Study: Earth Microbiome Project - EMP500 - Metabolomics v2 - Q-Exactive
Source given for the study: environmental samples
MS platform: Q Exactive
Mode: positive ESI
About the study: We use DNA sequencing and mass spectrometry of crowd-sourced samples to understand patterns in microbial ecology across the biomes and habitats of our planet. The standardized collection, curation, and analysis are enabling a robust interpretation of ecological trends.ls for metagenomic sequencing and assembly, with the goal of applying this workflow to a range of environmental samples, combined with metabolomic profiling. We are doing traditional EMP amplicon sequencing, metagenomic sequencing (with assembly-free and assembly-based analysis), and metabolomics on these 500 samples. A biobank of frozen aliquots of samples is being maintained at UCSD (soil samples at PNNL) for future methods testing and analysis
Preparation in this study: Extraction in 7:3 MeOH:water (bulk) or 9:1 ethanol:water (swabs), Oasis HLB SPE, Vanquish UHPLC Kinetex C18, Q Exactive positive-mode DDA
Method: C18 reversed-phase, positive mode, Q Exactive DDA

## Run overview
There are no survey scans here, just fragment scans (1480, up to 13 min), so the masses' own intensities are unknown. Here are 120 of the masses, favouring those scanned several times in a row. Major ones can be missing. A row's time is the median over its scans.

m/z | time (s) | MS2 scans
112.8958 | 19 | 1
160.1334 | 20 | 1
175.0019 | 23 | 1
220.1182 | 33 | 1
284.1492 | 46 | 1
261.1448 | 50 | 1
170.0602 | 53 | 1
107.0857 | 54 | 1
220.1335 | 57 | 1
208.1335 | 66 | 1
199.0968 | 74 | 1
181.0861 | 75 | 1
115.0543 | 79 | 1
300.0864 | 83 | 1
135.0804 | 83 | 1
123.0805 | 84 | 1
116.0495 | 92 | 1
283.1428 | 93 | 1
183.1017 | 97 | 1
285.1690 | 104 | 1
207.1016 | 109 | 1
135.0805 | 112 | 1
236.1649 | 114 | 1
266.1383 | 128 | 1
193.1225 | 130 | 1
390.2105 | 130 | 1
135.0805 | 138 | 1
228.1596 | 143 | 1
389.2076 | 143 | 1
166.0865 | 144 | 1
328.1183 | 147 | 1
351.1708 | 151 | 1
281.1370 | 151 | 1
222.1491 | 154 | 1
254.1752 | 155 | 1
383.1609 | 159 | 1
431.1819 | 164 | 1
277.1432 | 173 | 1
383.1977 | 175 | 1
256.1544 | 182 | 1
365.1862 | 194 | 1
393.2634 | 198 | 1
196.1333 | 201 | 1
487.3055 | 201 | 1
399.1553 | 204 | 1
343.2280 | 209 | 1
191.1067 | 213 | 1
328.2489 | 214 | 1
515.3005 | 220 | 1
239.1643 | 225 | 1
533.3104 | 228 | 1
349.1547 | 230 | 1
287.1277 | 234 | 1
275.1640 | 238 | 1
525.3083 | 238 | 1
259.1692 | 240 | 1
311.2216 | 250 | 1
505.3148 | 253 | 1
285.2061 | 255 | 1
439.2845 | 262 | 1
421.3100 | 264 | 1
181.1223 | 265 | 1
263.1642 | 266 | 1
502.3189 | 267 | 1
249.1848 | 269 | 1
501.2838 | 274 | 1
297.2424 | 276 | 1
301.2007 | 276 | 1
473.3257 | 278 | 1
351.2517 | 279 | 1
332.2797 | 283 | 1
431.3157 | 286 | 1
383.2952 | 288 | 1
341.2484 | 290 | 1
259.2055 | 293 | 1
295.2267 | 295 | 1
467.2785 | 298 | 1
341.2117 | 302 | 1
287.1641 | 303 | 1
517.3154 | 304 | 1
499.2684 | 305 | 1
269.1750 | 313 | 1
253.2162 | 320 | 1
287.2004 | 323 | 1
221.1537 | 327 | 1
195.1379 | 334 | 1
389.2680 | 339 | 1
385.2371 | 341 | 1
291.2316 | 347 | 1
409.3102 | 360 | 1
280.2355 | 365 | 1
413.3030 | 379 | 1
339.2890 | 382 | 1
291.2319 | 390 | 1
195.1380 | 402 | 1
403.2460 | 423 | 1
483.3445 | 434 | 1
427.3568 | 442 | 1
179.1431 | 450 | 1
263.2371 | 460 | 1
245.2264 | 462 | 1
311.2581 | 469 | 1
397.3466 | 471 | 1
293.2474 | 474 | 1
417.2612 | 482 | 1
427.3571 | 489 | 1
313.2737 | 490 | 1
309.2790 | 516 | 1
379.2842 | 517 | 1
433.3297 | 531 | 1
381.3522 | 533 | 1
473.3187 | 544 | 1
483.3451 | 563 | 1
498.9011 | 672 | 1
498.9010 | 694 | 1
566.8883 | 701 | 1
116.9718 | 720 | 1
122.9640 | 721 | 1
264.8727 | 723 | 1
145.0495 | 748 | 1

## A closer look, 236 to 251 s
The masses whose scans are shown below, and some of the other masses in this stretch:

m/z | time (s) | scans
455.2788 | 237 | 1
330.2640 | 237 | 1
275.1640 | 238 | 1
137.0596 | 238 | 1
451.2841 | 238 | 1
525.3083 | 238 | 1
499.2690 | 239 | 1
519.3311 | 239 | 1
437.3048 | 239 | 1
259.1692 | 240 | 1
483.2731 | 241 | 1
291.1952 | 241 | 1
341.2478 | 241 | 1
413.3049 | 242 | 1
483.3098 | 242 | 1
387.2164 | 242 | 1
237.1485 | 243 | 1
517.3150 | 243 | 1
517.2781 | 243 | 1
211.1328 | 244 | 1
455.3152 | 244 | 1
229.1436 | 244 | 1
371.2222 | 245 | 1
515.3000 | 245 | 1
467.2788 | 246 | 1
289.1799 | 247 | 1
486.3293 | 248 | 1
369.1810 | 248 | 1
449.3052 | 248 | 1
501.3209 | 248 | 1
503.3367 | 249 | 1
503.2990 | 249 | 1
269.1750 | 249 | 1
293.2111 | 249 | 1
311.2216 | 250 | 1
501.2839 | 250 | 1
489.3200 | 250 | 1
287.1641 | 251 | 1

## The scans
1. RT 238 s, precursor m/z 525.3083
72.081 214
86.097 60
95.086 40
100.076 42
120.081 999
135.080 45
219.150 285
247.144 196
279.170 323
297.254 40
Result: C29H41N4O5+; most likely C29H40N4O5 as [M+H]+. No structure assigned.
Annotated peaks:
- 297.254 C17H33N2O2+
- 279.170 C15H23N2O3+
- 247.144 C14H19N2O2+
- 219.150 C13H19N2O+
- 120.081 C8H10N+
- 100.076 C5H10NO+
- 95.086 C7H11+
- 86.097 C5H12N+
- 72.081 C4H10N+

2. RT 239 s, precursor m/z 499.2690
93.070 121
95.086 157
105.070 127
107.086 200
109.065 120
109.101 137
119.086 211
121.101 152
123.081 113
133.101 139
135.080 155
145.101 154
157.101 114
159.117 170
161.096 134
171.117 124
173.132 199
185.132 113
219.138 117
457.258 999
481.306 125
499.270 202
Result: The ion is C29H39O7+.
Annotated peaks:
- 499.270 precursor
- 457.258 C27H37O6+ (C2H2O lost)
- 219.138 C14H19O2+
- 185.132 C14H17+
- 171.117 C13H15+
- 161.096 C11H13O+
- 119.086 C9H11+
- 109.101 C8H13+
- 109.065 C7H9O+
- 107.086 C8H11+
- 105.070 C8H9+
- 95.086 C7H11+
- 93.070 C7H9+

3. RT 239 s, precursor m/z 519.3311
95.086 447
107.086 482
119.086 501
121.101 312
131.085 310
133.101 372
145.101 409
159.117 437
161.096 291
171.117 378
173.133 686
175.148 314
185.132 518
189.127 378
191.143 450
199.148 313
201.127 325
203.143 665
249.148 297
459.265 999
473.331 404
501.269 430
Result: C30H47O7+; most likely C30H46O7 as [M+H]+. No structure assigned.
Annotated peaks:
- 249.148 C15H21O3+
- 203.143 C14H19O+
- 201.127 C14H17O+
- 199.148 C15H19+
- 191.143 C13H19O+
- 189.127 C13H17O+
- 185.132 C14H17+
- 175.148 C13H19+
- 171.117 C13H15+
- 161.096 C11H13O+
- 119.086 C9H11+
- 107.086 C8H11+
- 95.086 C7H11+

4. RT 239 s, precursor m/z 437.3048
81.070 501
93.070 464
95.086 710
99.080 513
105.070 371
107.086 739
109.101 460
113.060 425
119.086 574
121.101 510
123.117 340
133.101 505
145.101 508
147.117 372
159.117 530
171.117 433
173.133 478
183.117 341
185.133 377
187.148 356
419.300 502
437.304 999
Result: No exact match. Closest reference: enoxolone, CC1(C(=O)O)CCC2(C)CCC3(C)C(=CC(=O)C4C5(C)CCC(O)C(C)(C)C5CCC43C)C2C1 ([M+H-H2O]+ 453.3363), shifted by -16.0313 (-CH4). (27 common, 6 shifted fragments) That gives C29H41O3+. The link is tentative.
Annotated peaks:
- 437.304 precursor
- 187.148 C14H19+
- 185.133 C14H17+
- 183.117 C14H15+
- 171.117 C13H15+
- 119.086 C9H11+
- 109.101 C8H13+
- 107.086 C8H11+
- 105.070 C8H9+
- 95.086 C7H11+
- 93.070 C7H9+
- 81.070 C6H9+

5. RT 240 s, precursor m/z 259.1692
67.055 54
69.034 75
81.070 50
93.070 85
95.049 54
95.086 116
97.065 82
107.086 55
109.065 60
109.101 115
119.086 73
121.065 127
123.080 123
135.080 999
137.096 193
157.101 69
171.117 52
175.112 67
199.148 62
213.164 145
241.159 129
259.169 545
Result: The ion is C17H23O2+.
Annotated peaks:
- 259.169 precursor
- 241.159 C17H21O+ (H2O lost)
- 213.164 C16H21+ (CH2O2 lost)
- 199.148 C15H19+ (C2H4O2 lost)
- 175.112 C12H15O+ (C5H8O lost)
- 171.117 C13H15+ (C4H8O2 lost)
- 137.096 C9H13O+
- 121.065 C8H9O+
- 119.086 C9H11+
- 109.101 C8H13+
- 109.065 C7H9O+
- 107.086 C8H11+
- 97.065 C6H9O+
- 95.086 C7H11+
- 95.049 C6H7O+
- 93.070 C7H9+
- 81.070 C6H9+
- 69.034 C4H5O+
- 67.055 C5H7+

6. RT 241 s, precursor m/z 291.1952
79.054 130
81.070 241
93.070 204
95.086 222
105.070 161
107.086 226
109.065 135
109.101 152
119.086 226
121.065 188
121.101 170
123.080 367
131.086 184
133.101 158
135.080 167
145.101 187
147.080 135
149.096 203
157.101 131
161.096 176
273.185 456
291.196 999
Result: The ion is C18H27O3+.
Annotated peaks:
- 291.196 precursor
- 273.185 C18H25O2+ (H2O lost)
- 161.096 C11H13O+
- 149.096 C10H13O+
- 147.080 C10H11O+
- 121.065 C8H9O+
- 119.086 C9H11+
- 109.101 C8H13+
- 109.065 C7H9O+
- 107.086 C8H11+
- 105.070 C8H9+
- 95.086 C7H11+
- 93.070 C7H9+
- 81.070 C6H9+
- 79.054 C6H7+

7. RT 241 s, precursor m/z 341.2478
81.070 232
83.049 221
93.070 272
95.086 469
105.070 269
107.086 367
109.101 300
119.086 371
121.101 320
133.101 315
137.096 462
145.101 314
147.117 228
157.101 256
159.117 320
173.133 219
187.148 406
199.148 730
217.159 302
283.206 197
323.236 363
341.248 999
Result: The ion is C23H33O2+.
Annotated peaks:
- 341.248 precursor
- 323.236 C23H31O+ (H2O lost)
- 283.206 C20H27O+ (C3H6O lost)
- 217.159 C15H21O+
- 199.148 C15H19+
- 187.148 C14H19+
- 137.096 C9H13O+
- 119.086 C9H11+
- 109.101 C8H13+
- 107.086 C8H11+
- 105.070 C8H9+
- 95.086 C7H11+
- 93.070 C7H9+
- 83.049 C5H7O+
- 81.070 C6H9+

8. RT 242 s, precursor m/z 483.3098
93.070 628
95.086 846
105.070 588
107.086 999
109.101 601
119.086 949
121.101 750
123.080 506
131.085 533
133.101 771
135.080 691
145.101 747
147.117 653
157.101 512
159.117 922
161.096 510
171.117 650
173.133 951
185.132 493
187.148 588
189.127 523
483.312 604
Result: The ion is C30H43O5+.
Annotated peaks:
- 483.312 precursor
- 189.127 C13H17O+
- 187.148 C14H19+
- 185.132 C14H17+
- 171.117 C13H15+
- 161.096 C11H13O+
- 119.086 C9H11+
- 109.101 C8H13+
- 107.086 C8H11+
- 105.070 C8H9+
- 95.086 C7H11+
- 93.070 C7H9+

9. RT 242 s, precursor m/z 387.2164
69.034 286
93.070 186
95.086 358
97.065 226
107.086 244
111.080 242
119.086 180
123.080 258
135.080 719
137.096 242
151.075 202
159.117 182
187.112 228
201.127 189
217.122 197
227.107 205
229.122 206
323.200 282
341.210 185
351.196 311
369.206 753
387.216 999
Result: The ion is C23H31O5+.
Annotated peaks:
- 387.216 precursor
- 369.206 C23H29O4+ (H2O lost)
- 351.196 C23H27O3+ (2 H2O lost)
- 341.210 C22H29O3+ (CH2O2 lost)
- 323.200 C22H27O2+ (CH2O2 + H2O lost)
- 229.122 C15H17O2+
- 227.107 C15H15O2+
- 217.122 C14H17O2+
- 201.127 C14H17O+
- 187.112 C13H15O+
- 151.075 C9H11O2+
- 137.096 C9H13O+
- 119.086 C9H11+
- 111.080 C7H11O+
- 107.086 C8H11+
- 97.065 C6H9O+
- 95.086 C7H11+
- 93.070 C7H9+
- 69.034 C4H5O+

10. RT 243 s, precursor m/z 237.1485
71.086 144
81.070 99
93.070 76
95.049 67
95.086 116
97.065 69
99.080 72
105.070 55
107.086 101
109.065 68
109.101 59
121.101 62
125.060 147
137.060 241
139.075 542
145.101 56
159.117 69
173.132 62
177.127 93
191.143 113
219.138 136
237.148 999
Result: The ion is C14H21O3+.
Annotated peaks:
- 237.148 precursor
- 219.138 C14H19O2+ (H2O lost)
- 191.143 C13H19O+ (CH2O2 lost)
- 177.127 C12H17O+ (C2H4O2 lost)
- 139.075 C8H11O2+ (C6H10O lost)
- 137.060 C8H9O2+
- 125.060 C7H9O2+
- 109.101 C8H13+
- 109.065 C7H9O+
- 107.086 C8H11+
- 105.070 C8H9+
- 99.080 C6H11O+
- 97.065 C6H9O+
- 95.086 C7H11+
- 95.049 C6H7O+
- 93.070 C7H9+
- 81.070 C6H9+
- 71.086 C5H11+

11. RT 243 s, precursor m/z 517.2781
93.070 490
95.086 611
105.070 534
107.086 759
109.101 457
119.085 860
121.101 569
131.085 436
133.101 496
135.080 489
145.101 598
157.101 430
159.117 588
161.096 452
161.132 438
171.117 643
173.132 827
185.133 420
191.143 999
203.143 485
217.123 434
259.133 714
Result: Best ion formula, uncertain: C29H41O8+. Another ion of the same compound would help confirm this.
Annotated peaks:
- 259.133 C16H19O3+
- 217.123 C14H17O2+
- 203.143 C14H19O+
- 191.143 C13H19O+
- 185.133 C14H17+
- 171.117 C13H15+
- 161.096 C11H13O+
- 119.085 C9H11+
- 109.101 C8H13+
- 107.086 C8H11+
- 105.070 C8H9+
- 95.086 C7H11+
- 93.070 C7H9+

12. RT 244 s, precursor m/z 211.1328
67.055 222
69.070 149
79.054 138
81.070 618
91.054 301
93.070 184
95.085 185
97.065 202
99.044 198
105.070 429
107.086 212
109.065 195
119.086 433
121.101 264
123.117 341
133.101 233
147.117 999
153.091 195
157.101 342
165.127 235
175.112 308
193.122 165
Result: The ion is C12H19O3+.
Annotated peaks:
- 193.122 C12H17O2+ (H2O lost)
- 175.112 C12H15O+ (2 H2O lost)
- 165.127 C11H17O+ (CH2O2 lost)
- 153.091 C9H13O2+ (C3H6O lost)
- 119.086 C9H11+ (C3H8O3 lost)
- 109.065 C7H9O+
- 107.086 C8H11+
- 105.070 C8H9+
- 99.044 C5H7O2+
- 97.065 C6H9O+
- 95.085 C7H11+
- 93.070 C7H9+
- 91.054 C7H7+
- 81.070 C6H9+
- 79.054 C6H7+
- 69.070 C5H9+
- 67.055 C5H7+

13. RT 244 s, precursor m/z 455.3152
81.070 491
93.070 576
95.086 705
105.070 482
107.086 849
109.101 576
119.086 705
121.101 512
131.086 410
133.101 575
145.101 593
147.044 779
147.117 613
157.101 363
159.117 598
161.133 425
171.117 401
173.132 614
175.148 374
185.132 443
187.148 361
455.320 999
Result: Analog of Orbifomitellic acid (CC(C)=CCCC(C)C1CCC2(C)C3=C(CCC12C)C1(C)CCC(O)C(C)(C(=O)O)C1CC3=O); mass difference -16.0313, -CH4. (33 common, 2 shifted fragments) So [M+H]+ of C29H42O4. The scaffold is a hypothesis.
Annotated peaks:
- 455.320 precursor
- 187.148 C14H19+
- 185.132 C14H17+
- 175.148 C13H19+
- 171.117 C13H15+
- 119.086 C9H11+
- 109.101 C8H13+
- 107.086 C8H11+
- 105.070 C8H9+
- 93.070 C7H9+

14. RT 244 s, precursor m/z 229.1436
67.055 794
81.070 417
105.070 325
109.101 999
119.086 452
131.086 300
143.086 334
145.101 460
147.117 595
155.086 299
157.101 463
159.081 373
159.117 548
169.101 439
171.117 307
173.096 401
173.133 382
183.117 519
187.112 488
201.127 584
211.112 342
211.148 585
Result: Low-mass fragments fit 109.101 C8H13+, 81.070 C6H9+, 67.055 C5H7+. No formula scored well. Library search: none.

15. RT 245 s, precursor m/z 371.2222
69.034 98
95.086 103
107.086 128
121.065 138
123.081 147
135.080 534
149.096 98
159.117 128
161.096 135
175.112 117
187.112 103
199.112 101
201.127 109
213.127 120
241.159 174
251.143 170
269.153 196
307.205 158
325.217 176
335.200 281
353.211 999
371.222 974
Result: The ion is C23H31O4+.
Annotated peaks:
- 371.222 precursor
- 353.211 C23H29O3+ (H2O lost)
- 335.200 C23H27O2+ (2 H2O lost)
- 325.217 C22H29O2+ (CH2O2 lost)
- 307.205 C22H27O+ (CH2O2 + H2O lost)
- 269.153 C18H21O2+
- 251.143 C18H19O+
- 241.159 C17H21O+
- 213.127 C15H17O+
- 201.127 C14H17O+
- 199.112 C14H15O+
- 187.112 C13H15O+
- 175.112 C12H15O+
- 161.096 C11H13O+
- 149.096 C10H13O+
- 121.065 C8H9O+
- 107.086 C8H11+
- 95.086 C7H11+
- 69.034 C4H5O+

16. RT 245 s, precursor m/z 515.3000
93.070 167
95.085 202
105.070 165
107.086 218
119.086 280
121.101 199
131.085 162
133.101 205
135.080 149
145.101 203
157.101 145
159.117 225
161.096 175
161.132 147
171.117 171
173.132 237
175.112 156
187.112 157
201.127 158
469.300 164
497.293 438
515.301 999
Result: The ion is C30H43O7+.
Annotated peaks:
- 515.301 precursor
- 201.127 C14H17O+
- 187.112 C13H15O+
- 175.112 C12H15O+
- 171.117 C13H15+
- 161.096 C11H13O+
- 119.086 C9H11+
- 107.086 C8H11+
- 105.070 C8H9+
- 95.085 C7H11+
- 93.070 C7H9+

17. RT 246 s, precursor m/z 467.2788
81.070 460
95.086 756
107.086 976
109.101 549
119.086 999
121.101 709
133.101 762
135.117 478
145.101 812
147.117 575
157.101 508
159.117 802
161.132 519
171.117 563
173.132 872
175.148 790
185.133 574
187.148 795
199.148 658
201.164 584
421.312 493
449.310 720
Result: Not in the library, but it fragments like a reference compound (C#CCOC(=O)C1(C)CCC2(C)CCC3(C)C(=C2C1)CC(=O)C1C2(C)CCC(OC(C)=O)C(C)(C)C2CCC13C) offset by -84.0939 = -C6H12. 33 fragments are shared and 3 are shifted. Likely C29H38O5, observed as [M+H]+. The link is tentative.
Annotated peaks:
- 201.164 C15H21+
- 199.148 C15H19+
- 187.148 C14H19+
- 185.133 C14H17+
- 175.148 C13H19+
- 171.117 C13H15+
- 119.086 C9H11+
- 109.101 C8H13+
- 107.086 C8H11+
- 95.086 C7H11+
- 81.070 C6H9+

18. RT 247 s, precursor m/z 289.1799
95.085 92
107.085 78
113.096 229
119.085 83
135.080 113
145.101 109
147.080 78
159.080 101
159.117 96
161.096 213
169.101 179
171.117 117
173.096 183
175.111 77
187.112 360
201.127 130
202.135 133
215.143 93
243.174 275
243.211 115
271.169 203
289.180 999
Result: The ion is C18H25O3+.
Annotated peaks:
- 289.180 precursor
- 271.169 C18H23O2+ (H2O lost)
- 243.174 C17H23O+ (CH2O2 lost)
- 215.143 C15H19O+ (C3H6O2 lost)
- 202.135 C14H18O+•
- 201.127 C14H17O+ (C4H8O2 lost)
- 187.112 C13H15O+
- 175.111 C12H15O+
- 173.096 C12H13O+
- 171.117 C13H15+
- 169.101 C13H13+
- 161.096 C11H13O+
- 159.080 C11H11O+
- 147.080 C10H11O+
- 119.085 C9H11+
- 113.096 C7H13O+
- 107.085 C8H11+
- 95.085 C7H11+

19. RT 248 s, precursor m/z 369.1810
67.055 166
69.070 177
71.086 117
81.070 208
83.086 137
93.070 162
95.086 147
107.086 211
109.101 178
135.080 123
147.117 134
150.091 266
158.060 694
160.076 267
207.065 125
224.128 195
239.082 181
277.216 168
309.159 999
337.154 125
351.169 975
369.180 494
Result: C21H25N2O4+; most likely C21H24N2O4 as [M+H]+. No structure assigned.
Annotated peaks:
- 369.180 precursor
- 351.169 C21H23N2O3+ (H2O lost)
- 337.154 C20H21N2O3+ (CH4O lost)
- 309.159 C19H21N2O2+ (C2H4O2 lost)
- 239.082 C14H11N2O2+
- 224.128 C12H18NO3+
- 207.065 C11H11O4+
- 160.076 C10H10NO+
- 158.060 C10H8NO+
- 150.091 C9H12NO+
- 109.101 C8H13+
- 107.086 C8H11+
- 95.086 C7H11+
- 93.070 C7H9+
- 83.086 C6H11+
- 81.070 C6H9+
- 71.086 C5H11+
- 69.070 C5H9+
- 67.055 C5H7+
Possible structures for C21H24N2O4 [M+H]+ (probability):
- CCC1CC2CC3(C(=O)OC)C4=Nc5ccccc5C4(O)CCN(C2=O)C13 40%
- CCC1CC2CC3(C(=O)OC)C1N(CCC31Nc3ccccc3C1=O)C2=O (in silico) 3%
- something else 57%

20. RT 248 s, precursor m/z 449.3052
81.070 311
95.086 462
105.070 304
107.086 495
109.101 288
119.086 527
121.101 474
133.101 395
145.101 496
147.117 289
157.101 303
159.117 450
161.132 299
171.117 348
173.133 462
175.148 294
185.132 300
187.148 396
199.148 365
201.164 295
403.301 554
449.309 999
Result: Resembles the [M+H-H2O]+ spectrum of enoxolone (CC1(C(=O)O)CCC2(C)CCC3(C)C(=CC(=O)C4C5(C)CCC(O)C(C)(C)C5CCC43C)C2C1, m/z 453.3363); the precursor differs by -H4. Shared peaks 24, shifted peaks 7. Ion formula C30H41O3+. The link is tentative.
Annotated peaks:
- 449.309 precursor
- 201.164 C15H21+
- 199.148 C15H19+
- 187.148 C14H19+
- 185.132 C14H17+
- 175.148 C13H19+
- 171.117 C13H15+
- 119.086 C9H11+
- 109.101 C8H13+
- 107.086 C8H11+
- 105.070 C8H9+
- 95.086 C7H11+
- 81.070 C6H9+

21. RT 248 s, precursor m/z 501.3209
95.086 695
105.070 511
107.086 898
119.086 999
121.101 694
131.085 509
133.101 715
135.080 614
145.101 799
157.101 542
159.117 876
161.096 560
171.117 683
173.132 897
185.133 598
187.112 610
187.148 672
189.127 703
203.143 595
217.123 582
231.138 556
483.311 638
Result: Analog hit: 11-Anhydro-16-oxoalisol A | CC(CC(O)C(O)C(C)(C)O)C1=C2C=CC3C4(C)CCC(=O)C(C)(C)C4CCC3(C)C2(C)CC1=O | [M+H]+ | delta +13.9793 | +O -H2. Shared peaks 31, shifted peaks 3. Formula C30H44O6, [M+H]+. Treat the relationship as a lead only.
Annotated peaks:
- 217.123 C14H17O2+
- 203.143 C14H19O+
- 189.127 C13H17O+
- 187.148 C14H19+
- 187.112 C13H15O+
- 185.133 C14H17+
- 171.117 C13H15+
- 161.096 C11H13O+
- 119.086 C9H11+
- 107.086 C8H11+
- 105.070 C8H9+
- 95.086 C7H11+

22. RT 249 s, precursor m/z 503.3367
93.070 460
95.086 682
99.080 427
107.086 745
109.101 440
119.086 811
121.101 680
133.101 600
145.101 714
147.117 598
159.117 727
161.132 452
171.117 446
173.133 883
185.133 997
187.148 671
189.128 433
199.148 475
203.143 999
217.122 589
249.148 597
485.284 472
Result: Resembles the [M+H]+ spectrum of 11-Anhydro-16-oxoalisol A (CC(CC(O)C(O)C(C)(C)O)C1=C2C=CC3C4(C)CCC(=O)C(C)(C)C4CCC3(C)C2(C)CC1=O, m/z 487.3418); the precursor differs by +O. (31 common, 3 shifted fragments) Ion C30H47O6+, neutral C30H46O6. The formula is firmer than the structure.
Annotated peaks:
- 217.122 C14H17O2+
- 203.143 C14H19O+
- 199.148 C15H19+
- 189.128 C13H17O+
- 187.148 C14H19+
- 185.133 C14H17+
- 171.117 C13H15+
- 119.086 C9H11+
- 109.101 C8H13+
- 107.086 C8H11+
- 95.086 C7H11+
- 93.070 C7H9+

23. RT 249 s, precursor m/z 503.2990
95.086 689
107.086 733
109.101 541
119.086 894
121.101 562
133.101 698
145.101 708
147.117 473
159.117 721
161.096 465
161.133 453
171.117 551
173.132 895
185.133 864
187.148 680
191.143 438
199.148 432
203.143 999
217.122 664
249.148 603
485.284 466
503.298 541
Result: Best ion formula, uncertain: C29H43O7+. Another ion of the same compound would help confirm this.
Annotated peaks:
- 503.298 precursor
- 249.148 C15H21O3+
- 217.122 C14H17O2+
- 203.143 C14H19O+
- 199.148 C15H19+
- 191.143 C13H19O+
- 187.148 C14H19+
- 185.133 C14H17+
- 171.117 C13H15+
- 161.096 C11H13O+
- 119.086 C9H11+
- 109.101 C8H13+
- 107.086 C8H11+
- 95.086 C7H11+

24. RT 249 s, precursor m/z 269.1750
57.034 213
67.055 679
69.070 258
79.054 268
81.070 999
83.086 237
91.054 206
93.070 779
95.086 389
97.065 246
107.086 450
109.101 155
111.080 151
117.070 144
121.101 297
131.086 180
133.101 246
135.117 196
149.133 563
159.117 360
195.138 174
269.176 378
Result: The ion is C15H25O4+.
Annotated peaks:
- 269.176 precursor
- 195.138 C12H19O2+ (C3H6O2 lost)
- 149.133 C11H17+
- 117.070 C9H9+
- 111.080 C7H11O+
- 109.101 C8H13+
- 107.086 C8H11+
- 97.065 C6H9O+
- 95.086 C7H11+
- 93.070 C7H9+
- 91.054 C7H7+
- 83.086 C6H11+
- 81.070 C6H9+
- 79.054 C6H7+
- 69.070 C5H9+
- 67.055 C5H7+
- 57.034 C3H5O+

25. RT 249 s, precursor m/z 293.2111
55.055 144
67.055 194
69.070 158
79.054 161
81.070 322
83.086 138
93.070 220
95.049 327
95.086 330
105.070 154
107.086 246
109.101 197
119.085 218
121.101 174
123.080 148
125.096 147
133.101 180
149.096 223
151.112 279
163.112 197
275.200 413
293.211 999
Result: The ion is C18H29O3+.
Annotated peaks:
- 293.211 precursor
- 275.200 C18H27O2+ (H2O lost)
- 163.112 C11H15O+
- 151.112 C10H15O+
- 149.096 C10H13O+
- 125.096 C8H13O+
- 119.085 C9H11+
- 109.101 C8H13+
- 107.086 C8H11+
- 105.070 C8H9+
- 95.086 C7H11+
- 95.049 C6H7O+
- 93.070 C7H9+
- 83.086 C6H11+
- 81.070 C6H9+
- 79.054 C6H7+
- 69.070 C5H9+
- 67.055 C5H7+
- 55.055 C4H7+

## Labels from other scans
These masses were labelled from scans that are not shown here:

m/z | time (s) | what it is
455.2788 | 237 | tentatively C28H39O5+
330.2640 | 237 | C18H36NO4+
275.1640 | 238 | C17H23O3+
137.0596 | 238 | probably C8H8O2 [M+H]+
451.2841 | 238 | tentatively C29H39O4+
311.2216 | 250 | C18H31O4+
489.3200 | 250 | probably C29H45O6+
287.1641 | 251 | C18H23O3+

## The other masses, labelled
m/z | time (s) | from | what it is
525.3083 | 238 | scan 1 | probably C29H40N4O5 [M+H]+
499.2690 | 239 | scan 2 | C29H39O7+
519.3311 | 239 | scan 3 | probably C30H46O7 [M+H]+
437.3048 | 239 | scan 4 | C29H41O3+
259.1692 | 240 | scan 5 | C17H23O2+
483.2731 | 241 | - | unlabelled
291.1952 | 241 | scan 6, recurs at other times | C18H27O3+ (perhaps background, or a peak's tail)
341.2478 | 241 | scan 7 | C23H33O2+
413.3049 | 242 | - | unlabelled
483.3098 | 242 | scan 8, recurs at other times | C30H43O5+ (perhaps background, or a peak's tail)
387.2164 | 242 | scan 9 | C23H31O5+
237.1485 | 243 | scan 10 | C14H21O3+
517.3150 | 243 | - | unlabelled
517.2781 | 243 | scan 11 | tentatively C29H41O8+
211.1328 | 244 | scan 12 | C12H19O3+
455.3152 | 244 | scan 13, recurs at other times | probably C29H42O4 [M+H]+ (perhaps background, or a peak's tail)
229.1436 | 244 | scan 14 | unlabelled
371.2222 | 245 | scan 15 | C23H31O4+
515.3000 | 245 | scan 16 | C30H43O7+
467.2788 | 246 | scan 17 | probably C29H38O5 [M+H]+
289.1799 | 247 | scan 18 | C18H25O3+
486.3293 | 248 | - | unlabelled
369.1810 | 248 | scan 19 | probably C21H24N2O4 [M+H]+
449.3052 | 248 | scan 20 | C30H41O3+
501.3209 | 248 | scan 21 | probably C30H44O6 [M+H]+
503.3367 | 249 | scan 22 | probably C30H46O6 [M+H]+
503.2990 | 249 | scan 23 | tentatively C29H43O7+
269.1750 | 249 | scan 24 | C15H25O4+
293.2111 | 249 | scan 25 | C18H29O3+
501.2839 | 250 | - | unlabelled